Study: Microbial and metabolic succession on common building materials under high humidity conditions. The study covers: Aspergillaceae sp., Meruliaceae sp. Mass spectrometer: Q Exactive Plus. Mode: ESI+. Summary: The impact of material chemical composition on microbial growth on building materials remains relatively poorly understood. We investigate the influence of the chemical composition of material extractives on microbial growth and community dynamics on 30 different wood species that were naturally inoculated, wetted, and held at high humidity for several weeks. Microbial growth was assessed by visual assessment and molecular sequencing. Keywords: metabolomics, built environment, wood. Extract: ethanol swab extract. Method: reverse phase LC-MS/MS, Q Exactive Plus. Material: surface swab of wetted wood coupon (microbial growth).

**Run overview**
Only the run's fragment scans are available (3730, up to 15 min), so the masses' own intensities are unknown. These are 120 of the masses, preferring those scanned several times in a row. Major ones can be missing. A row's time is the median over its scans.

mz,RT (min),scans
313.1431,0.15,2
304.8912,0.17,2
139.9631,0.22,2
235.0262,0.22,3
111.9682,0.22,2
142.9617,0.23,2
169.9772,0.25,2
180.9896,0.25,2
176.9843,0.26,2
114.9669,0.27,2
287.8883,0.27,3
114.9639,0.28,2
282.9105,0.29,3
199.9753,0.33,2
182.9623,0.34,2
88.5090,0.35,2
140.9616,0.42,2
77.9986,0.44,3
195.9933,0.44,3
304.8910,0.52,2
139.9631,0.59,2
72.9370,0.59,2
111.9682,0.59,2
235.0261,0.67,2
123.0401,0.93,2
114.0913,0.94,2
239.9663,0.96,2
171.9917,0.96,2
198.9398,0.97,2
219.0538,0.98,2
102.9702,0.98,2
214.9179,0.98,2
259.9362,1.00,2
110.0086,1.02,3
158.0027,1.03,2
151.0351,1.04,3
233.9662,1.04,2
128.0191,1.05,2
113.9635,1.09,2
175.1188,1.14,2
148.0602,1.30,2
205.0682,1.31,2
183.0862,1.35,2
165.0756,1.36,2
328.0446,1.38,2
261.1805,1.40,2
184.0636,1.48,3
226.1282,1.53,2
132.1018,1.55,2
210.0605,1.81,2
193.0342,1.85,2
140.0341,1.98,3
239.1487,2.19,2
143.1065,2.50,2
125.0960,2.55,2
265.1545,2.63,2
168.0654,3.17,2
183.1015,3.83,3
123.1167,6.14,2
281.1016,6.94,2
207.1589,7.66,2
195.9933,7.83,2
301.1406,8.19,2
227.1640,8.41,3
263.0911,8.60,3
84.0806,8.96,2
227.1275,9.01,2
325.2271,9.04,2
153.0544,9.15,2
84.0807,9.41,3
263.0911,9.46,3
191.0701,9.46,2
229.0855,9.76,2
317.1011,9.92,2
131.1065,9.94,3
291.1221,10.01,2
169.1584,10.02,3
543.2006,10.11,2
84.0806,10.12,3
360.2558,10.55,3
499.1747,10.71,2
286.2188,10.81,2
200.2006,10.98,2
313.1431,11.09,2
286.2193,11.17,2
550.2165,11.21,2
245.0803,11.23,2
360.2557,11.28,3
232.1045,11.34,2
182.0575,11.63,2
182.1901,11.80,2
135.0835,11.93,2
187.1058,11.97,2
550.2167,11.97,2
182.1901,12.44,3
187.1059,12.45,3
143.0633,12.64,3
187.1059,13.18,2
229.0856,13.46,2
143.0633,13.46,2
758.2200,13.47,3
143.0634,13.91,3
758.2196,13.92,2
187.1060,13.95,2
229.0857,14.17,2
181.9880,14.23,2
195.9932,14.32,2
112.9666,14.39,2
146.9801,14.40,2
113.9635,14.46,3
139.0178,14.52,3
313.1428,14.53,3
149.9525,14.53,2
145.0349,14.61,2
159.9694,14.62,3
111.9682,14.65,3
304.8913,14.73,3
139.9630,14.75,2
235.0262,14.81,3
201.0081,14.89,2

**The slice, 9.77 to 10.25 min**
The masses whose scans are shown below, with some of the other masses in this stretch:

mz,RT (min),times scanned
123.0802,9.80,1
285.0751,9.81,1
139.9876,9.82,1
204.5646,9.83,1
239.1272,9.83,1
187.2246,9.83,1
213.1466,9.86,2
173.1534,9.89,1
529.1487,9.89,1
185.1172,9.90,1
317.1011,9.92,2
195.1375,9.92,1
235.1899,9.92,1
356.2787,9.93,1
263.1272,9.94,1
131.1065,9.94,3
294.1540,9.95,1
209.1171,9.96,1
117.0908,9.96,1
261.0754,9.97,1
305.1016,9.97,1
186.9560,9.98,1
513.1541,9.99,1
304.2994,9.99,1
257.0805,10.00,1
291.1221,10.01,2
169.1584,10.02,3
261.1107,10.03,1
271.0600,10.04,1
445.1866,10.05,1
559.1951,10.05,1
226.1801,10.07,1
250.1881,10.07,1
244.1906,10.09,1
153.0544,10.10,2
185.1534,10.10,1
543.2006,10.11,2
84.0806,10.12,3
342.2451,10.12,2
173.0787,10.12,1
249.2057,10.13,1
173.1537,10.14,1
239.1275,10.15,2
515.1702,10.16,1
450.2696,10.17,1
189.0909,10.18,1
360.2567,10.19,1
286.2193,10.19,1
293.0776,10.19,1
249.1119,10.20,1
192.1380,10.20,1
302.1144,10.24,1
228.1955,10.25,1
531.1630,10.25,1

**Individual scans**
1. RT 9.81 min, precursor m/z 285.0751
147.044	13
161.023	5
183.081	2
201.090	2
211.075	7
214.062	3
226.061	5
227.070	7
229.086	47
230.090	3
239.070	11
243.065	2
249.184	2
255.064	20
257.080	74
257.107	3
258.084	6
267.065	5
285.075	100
Ion formula C16H13O5+; adduct and structure open.
Peak formulas, by exact mass: m/z 147.044 C9H7O2+ | m/z 161.023 C9H5O3+ | m/z 211.075 C14H11O2+ loss of C2H2O3 | m/z 227.070 C14H11O3+ loss of C2H2O2 | m/z 229.086 C14H13O3+ loss of C2O2 | m/z 239.070 C15H11O3+ loss of CH2O2 | m/z 255.064 C15H11O4+ loss of CH2O | m/z 257.080 C15H13O4+ loss of CO | m/z 267.065 C16H11O4+ loss of H2O | m/z 285.075 C16H13O5+ precursor

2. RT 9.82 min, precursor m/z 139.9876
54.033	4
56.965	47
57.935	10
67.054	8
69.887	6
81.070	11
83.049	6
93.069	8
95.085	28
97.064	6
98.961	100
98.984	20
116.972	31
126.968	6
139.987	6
Formula: undetermined. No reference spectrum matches.

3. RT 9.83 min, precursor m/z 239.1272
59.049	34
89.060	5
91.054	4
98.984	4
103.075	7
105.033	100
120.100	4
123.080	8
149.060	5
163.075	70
C13H19O4+; most likely C13H18O4 as [M+H]+. No structure assigned.
Peak formulas, by exact mass: m/z 59.049 C3H7O+ | m/z 89.060 C4H9O2+ | m/z 91.054 C7H7+ | m/z 103.075 C5H11O2+ | m/z 105.033 C7H5O+ | m/z 123.080 C8H11O+ | m/z 149.060 C9H9O2+ loss of C4H10O2 | m/z 163.075 C10H11O2+ loss of C3H8O2
Candidates for C13H18O4 [M+H]+, with the chance of each: 2-[2-(2-methoxyethoxy)ethoxy]-1-phenylethanone, COCCOCCOCC(=O)c1ccccc1: 14% | 1-(2-hydroxypropoxy)propan-2-yl benzoate, CC(O)COCC(C)OC(=O)c1ccccc1: 9% | none of these: 77%

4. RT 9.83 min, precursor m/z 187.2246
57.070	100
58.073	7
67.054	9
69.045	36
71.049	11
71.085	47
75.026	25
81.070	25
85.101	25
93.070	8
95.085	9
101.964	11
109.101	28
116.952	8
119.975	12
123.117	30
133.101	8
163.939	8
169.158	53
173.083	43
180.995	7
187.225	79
Ion formula C12H28N+; adduct and structure open. What was isolated is the M+1 isotope of that ion.

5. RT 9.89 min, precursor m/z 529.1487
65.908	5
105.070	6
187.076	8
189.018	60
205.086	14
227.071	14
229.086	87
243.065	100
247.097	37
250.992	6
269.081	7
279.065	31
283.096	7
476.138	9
Tentative composition C30H25O9+. Another ion of the same compound would help confirm this.
Peak formulas, by exact mass: m/z 105.070 C8H9+ | m/z 187.076 C12H11O2+ | m/z 205.086 C12H13O3+ | m/z 227.071 C14H11O3+ | m/z 229.086 C14H13O3+ | m/z 243.065 C14H11O4+ | m/z 247.097 C14H15O4+ | m/z 269.081 C16H13O4+ | m/z 279.065 C17H11O4+ | m/z 283.096 C17H15O4+

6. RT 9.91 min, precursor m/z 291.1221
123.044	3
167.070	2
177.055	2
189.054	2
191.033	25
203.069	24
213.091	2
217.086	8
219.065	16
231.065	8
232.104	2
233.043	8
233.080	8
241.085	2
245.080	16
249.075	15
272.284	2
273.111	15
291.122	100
C16H19O5+; most likely C16H18O5 as [M+H]+. No structure assigned.
Peak formulas, by exact mass: m/z 123.044 C7H7O2+ | m/z 167.070 C9H11O3+ | m/z 177.055 C10H9O3+ | m/z 189.054 C11H9O3+ | m/z 191.033 C10H7O4+ | m/z 203.069 C12H11O3+ loss of C4H8O2 | m/z 213.091 C14H13O2+ loss of C2H6O3 | m/z 217.086 C13H13O3+ loss of C3H6O2 | m/z 219.065 C12H11O4+ loss of C4H8O | m/z 231.065 C13H11O4+ loss of C3H8O | m/z 233.043 C12H9O5+ loss of C4H10 | m/z 233.080 C13H13O4+ loss of C3H6O | m/z 241.085 C15H13O3+ | m/z 245.080 C14H13O4+ loss of C2H6O | m/z 249.075 C13H13O5+ loss of C3H6 | m/z 273.111 C16H17O4+ loss of H2O | m/z 291.122 C16H19O5+ precursor

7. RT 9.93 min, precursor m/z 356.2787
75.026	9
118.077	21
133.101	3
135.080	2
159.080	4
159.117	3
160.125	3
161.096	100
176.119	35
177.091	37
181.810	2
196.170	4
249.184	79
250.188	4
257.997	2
Tentatively 1,4-bis(2-tert-butylperoxypropan-2-yl)benzene, CC(C)(C)OOC(C)(C)c1ccc(C(C)(C)OOC(C)(C)C)cc1 (C20H34O4, [M+NH4]+).
Peak formulas, by exact mass: m/z 118.077 C9H10+• | m/z 161.096 C11H13O+ | m/z 176.119 C12H16O+• | m/z 177.091 C11H13O2+
Candidates for C20H34O4 [M+NH4]+, with the chance of each: 1,4-bis(2-tert-butylperoxypropan-2-yl)benzene, CC(C)(C)OOC(C)(C)c1ccc(C(C)(C)OOC(C)(C)C)cc1: 57% | none of these: 43%

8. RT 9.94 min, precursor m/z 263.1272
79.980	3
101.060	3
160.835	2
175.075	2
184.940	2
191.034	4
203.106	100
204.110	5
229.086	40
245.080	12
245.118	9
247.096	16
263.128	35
Ion formula C15H19O4+; adduct and structure open.
Peak formulas, by exact mass: m/z 203.106 C13H15O2+ loss of C2H4O2 | m/z 229.086 C14H13O3+ | m/z 245.118 C15H17O3+ loss of H2O | m/z 247.096 C14H15O4+ loss of CH4 | m/z 263.128 C15H19O4+ precursor

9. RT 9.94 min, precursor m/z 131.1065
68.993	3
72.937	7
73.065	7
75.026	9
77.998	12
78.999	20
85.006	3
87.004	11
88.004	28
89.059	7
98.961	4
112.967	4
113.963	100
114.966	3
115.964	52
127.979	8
Tentative composition C7H15O2+. Another ion of the same compound would help confirm this. Much of the strong signal is not assigned to this ion.

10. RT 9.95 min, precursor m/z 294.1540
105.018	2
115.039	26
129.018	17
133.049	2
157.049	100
[M+NH4]+ of C12H20O7, probably Triethyl citrate, CCOC(=O)CC(O)(CC(=O)OCC)C(=O)OCC.
Peak formulas, by exact mass: m/z 115.039 C5H7O3+ | m/z 129.018 C5H5O4+ | m/z 157.049 C7H9O4+
Candidates for C12H20O7 [M+NH4]+, with the chance of each: Triethyl citrate, CCOC(=O)CC(O)(CC(=O)OCC)C(=O)OCC: 88% | none of these: 12%

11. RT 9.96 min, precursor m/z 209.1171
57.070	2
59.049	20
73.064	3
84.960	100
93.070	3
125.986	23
Tentative composition C12H17O3+. Much of the strong signal is not assigned to this ion.

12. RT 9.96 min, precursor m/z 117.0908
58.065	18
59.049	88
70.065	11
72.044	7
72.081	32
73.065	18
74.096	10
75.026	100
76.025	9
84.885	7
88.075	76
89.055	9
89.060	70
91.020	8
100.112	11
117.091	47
The ion at 59.049 would be the monomer if this is a proton-bound dimer. Losses from the precursor: C2H4 to 89.060. By mass alone: 89.060 C4H9O2+, 88.075 C4H10NO+, 73.065 C4H9O+, 72.081 C4H10N+, 72.044 C3H6NO+, 70.065 C4H8N+, 59.049 C3H7O+, 58.065 C3H8N+. Formula: undetermined. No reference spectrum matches.

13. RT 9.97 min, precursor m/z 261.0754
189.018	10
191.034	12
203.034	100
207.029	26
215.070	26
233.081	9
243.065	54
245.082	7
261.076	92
Ion formula C14H13O5+; adduct and structure open.
Peak formulas, by exact mass: m/z 191.034 C10H7O4+ loss of C4H6O | m/z 203.034 C11H7O4+ loss of C3H6O | m/z 207.029 C10H7O5+ loss of C4H6 | m/z 215.070 C13H11O3+ loss of CH2O2 | m/z 233.081 C13H13O4+ loss of CO | m/z 243.065 C14H11O4+ loss of H2O | m/z 261.076 C14H13O5+ precursor

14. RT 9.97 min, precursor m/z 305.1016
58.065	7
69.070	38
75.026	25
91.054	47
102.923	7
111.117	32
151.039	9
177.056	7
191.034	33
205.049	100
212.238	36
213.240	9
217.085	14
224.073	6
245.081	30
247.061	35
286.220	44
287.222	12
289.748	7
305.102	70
Tentative composition C16H17O6+.
Peak formulas, by exact mass: m/z 69.070 C5H9+ | m/z 91.054 C7H7+ | m/z 151.039 C8H7O3+ | m/z 191.034 C10H7O4+ | m/z 205.049 C11H9O4+ | m/z 217.085 C13H13O3+ loss of C3H4O3 | m/z 245.081 C14H13O4+ loss of C2H4O2 | m/z 247.061 C13H11O5+ loss of C3H6O | m/z 305.102 C16H17O6+ precursor
Candidates for C16H16O6 [M+H]+, with the chance of each: COC(=O)C(C)=CCc1cc2ccc(O)c(OC)c2oc1=O: 5% | COC(=O)C(C)=CCc1cc2ccc(OC)c(O)c2oc1=O: 4% | CC(=O)OC1Cc2c(cc(O)c3ccc(=O)oc23)OC1(C)C (in silico): 3% | none of these: 88%

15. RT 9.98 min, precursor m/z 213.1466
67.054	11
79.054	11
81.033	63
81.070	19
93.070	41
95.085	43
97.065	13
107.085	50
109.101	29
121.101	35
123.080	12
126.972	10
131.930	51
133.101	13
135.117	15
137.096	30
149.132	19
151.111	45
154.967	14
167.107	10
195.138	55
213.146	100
Tentative composition C10H22NaO3+. Another ion of the same compound would help confirm this.

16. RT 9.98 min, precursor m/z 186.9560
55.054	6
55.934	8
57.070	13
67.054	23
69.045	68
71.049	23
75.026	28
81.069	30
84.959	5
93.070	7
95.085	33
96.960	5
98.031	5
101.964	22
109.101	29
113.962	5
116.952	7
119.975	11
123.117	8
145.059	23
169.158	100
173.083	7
Formula: undetermined. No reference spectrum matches.

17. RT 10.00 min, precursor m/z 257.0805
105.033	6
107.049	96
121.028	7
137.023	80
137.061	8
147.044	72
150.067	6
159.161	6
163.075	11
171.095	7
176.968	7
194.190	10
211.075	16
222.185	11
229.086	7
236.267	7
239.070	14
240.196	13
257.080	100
C15H13O4+; most likely C15H12O4 as [M+H]+. No structure assigned.
Peak formulas, by exact mass: m/z 105.033 C7H5O+ | m/z 107.049 C7H7O+ | m/z 121.028 C7H5O2+ | m/z 137.023 C7H5O3+ | m/z 147.044 C9H7O2+ | m/z 211.075 C14H11O2+ loss of CH2O2 | m/z 229.086 C14H13O3+ loss of CO | m/z 239.070 C15H11O3+ loss of H2O | m/z 257.080 C15H13O4+ precursor

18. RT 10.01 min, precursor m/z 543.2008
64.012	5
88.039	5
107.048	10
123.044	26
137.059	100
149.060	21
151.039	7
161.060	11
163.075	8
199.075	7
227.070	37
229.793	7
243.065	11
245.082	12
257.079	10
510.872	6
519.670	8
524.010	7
C32H31O8+; most likely C32H30O8 as [M+H]+. No structure assigned.
Peak formulas, by exact mass: m/z 107.048 C7H7O+ | m/z 123.044 C7H7O2+ | m/z 137.059 C8H9O2+ | m/z 149.060 C9H9O2+ | m/z 151.039 C8H7O3+ | m/z 161.060 C10H9O2+ | m/z 163.075 C10H11O2+ | m/z 199.075 C13H11O2+ | m/z 227.070 C14H11O3+ | m/z 243.065 C14H11O4+

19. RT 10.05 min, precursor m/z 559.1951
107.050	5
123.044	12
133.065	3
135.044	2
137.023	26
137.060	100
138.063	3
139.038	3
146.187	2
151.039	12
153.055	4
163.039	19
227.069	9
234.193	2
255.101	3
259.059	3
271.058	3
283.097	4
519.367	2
Tentative composition C32H31O9+.
Peak formulas, by exact mass: m/z 107.050 C7H7O+ | m/z 123.044 C7H7O2+ | m/z 137.023 C7H5O3+ | m/z 137.060 C8H9O2+ | m/z 151.039 C8H7O3+ | m/z 153.055 C8H9O3+ | m/z 163.039 C9H7O3+ | m/z 227.069 C14H11O3+

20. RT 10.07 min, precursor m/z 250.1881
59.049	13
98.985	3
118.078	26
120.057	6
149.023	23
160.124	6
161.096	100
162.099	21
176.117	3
C16H25O2+; most likely C16H24O2 as [M+H]+. No structure assigned. What was isolated is the M+1 isotope of that ion.

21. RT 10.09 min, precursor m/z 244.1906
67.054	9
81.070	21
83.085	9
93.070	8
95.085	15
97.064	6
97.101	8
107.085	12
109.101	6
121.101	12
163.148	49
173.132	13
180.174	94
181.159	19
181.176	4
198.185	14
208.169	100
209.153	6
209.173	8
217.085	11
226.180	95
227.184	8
C13H26NO3+; most likely C13H25NO3 as [M+H]+. No structure assigned.
Peak formulas, by exact mass: m/z 67.054 C5H7+ | m/z 81.070 C6H9+ | m/z 83.085 C6H11+ | m/z 93.070 C7H9+ | m/z 95.085 C7H11+ | m/z 97.064 C6H9O+ | m/z 97.101 C7H13+ | m/z 107.085 C8H11+ | m/z 109.101 C8H13+ | m/z 121.101 C9H13+ | m/z 163.148 C12H19+ | m/z 173.132 C13H17+ | m/z 180.174 C12H22N+ loss of CH2O2 + H2O | m/z 181.159 C12H21O+ loss of CH5NO2 | m/z 198.185 C12H24NO+ loss of CH2O2 | m/z 208.169 C13H22NO+ loss of 2 H2O | m/z 209.153 C13H21O2+ loss of H2O + NH3 | m/z 226.180 C13H24NO2+ loss of H2O
Candidates for C13H25NO3 [M+H]+, with the chance of each: 13-amino-13-oxotridecanoic acid, NC(=O)CCCCCCCCCCCC(=O)O (in silico): 21% | none of these: 79%

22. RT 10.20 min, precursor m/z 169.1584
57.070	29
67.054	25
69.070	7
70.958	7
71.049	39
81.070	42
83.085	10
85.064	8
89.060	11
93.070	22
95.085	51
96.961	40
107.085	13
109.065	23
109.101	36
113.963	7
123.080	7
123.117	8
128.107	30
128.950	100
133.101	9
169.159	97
C11H21O+; most likely C11H20O as [M+H]+. No structure assigned.
Peak formulas, by exact mass: m/z 57.070 C4H9+ | m/z 67.054 C5H7+ | m/z 69.070 C5H9+ | m/z 71.049 C4H7O+ loss of C7H14 | m/z 81.070 C6H9+ loss of C5H12O | m/z 83.085 C6H11+ loss of C5H10O | m/z 85.064 C5H9O+ loss of C6H12 | m/z 95.085 C7H11+ loss of C4H10O | m/z 107.085 C8H11+ | m/z 109.101 C8H13+ loss of C3H8O | m/z 123.117 C9H15+ loss of C2H6O | m/z 169.159 C11H21O+ precursor
Candidates for C11H20O [M+H]+, with the chance of each: 4,8-Dimethylnona-3,7-dien-2-ol, CC(C)=CCCC(C)=CC(C)O: 6% | 2-Methylisoborneol, CC1(O)CC2CCC1(C)C2(C)C: 4% | none of these: 90%

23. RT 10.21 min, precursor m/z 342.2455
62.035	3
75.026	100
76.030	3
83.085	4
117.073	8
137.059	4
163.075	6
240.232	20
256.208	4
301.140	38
Tentative composition C19H36NO2S+. Another ion of the same compound would help confirm this.
Peak formulas, by exact mass: m/z 75.026 C3H7S+ | m/z 117.073 C6H13S+ | m/z 137.059 C8H9O2+ | m/z 163.075 C10H11O2+ | m/z 240.232 C15H30NO+

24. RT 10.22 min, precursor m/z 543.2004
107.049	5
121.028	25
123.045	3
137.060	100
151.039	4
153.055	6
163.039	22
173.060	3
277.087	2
Tentative composition C32H31O8+.
Peak formulas, by exact mass: m/z 107.049 C7H7O+ | m/z 121.028 C7H5O2+ | m/z 137.060 C8H9O2+ | m/z 153.055 C8H9O3+ | m/z 163.039 C9H7O3+
Candidates for C32H30O8 [M+H]+, with the chance of each: COc1ccc(C2COc3cc(O)ccc3C2c2cc(C3COc4cc(O)ccc4C3)c(O)cc2OC)c(O)c1: 12% | none of these: 88%

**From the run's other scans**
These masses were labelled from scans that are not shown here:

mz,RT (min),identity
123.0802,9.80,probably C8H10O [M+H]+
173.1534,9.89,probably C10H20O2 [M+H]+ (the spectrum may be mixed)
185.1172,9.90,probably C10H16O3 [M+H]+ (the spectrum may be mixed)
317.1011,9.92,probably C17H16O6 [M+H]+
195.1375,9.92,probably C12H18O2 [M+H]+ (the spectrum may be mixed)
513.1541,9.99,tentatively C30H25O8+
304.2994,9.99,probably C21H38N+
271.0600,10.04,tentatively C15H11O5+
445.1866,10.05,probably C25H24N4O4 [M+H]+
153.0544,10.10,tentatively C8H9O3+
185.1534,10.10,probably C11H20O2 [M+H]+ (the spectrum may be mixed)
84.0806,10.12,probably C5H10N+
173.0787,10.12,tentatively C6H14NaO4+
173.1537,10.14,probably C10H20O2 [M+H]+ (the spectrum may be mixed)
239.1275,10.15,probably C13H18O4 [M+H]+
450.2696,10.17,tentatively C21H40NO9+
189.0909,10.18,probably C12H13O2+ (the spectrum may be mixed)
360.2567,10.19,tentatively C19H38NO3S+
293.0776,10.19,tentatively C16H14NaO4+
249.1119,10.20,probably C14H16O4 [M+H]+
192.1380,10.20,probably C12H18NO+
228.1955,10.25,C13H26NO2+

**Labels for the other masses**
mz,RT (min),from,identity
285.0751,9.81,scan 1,C16H13O5+
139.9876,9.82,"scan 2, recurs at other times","unknown (perhaps background, or a peak's tail)"
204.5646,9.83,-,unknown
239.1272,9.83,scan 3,probably C13H18O4 [M+H]+
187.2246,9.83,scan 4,perhaps an isotope peak of C12H28N+
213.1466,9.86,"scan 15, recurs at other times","tentatively C10H22NaO3+ (perhaps background, or a peak's tail)"
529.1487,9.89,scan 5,tentatively C30H25O9+
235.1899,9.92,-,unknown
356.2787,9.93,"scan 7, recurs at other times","tentatively 1,4-bis(2-tert-butylperoxypropan-2-yl)benzene, C20H34O4 [M+NH4]+, usually a lab contaminant (perhaps background, or a peak's tail)"
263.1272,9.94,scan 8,C15H19O4+
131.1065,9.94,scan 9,tentatively C7H15O2+ (the spectrum may be mixed)
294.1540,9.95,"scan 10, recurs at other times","likely Triethyl citrate, C12H20O7 [M+NH4]+, usually a lab contaminant (perhaps background, or a peak's tail)"
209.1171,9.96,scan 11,tentatively C12H17O3+ (the spectrum may be mixed)
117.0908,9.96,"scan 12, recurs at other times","unknown (perhaps background, or a peak's tail)"
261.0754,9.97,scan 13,C14H13O5+
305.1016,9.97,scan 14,tentatively C16H17O6+
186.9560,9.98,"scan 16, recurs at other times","unknown (perhaps background, or a peak's tail)"
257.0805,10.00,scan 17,probably C15H12O4 [M+H]+
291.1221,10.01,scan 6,probably C16H18O5 [M+H]+
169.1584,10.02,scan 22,probably C11H20O [M+H]+
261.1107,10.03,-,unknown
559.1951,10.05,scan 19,tentatively C32H31O9+
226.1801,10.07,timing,probably [M+H-H2O]+ of the molecule that gives 244.1906 (C13H25NO3)
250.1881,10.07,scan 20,perhaps an isotope peak of C16H25O2+
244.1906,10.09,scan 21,probably C13H25NO3 [M+H]+
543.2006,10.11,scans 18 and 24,probably C32H30O8 [M+H]+
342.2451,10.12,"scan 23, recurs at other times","tentatively C19H36NO2S+ (perhaps background, or a peak's tail)"
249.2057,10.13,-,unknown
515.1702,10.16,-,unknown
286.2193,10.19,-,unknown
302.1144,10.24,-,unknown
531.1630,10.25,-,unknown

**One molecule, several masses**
- At 10.09 min, 2 masses probably come from one molecule, C13H25NO3: 244.1906 [M+H]+ and 226.1801 [M+H-H2O]+.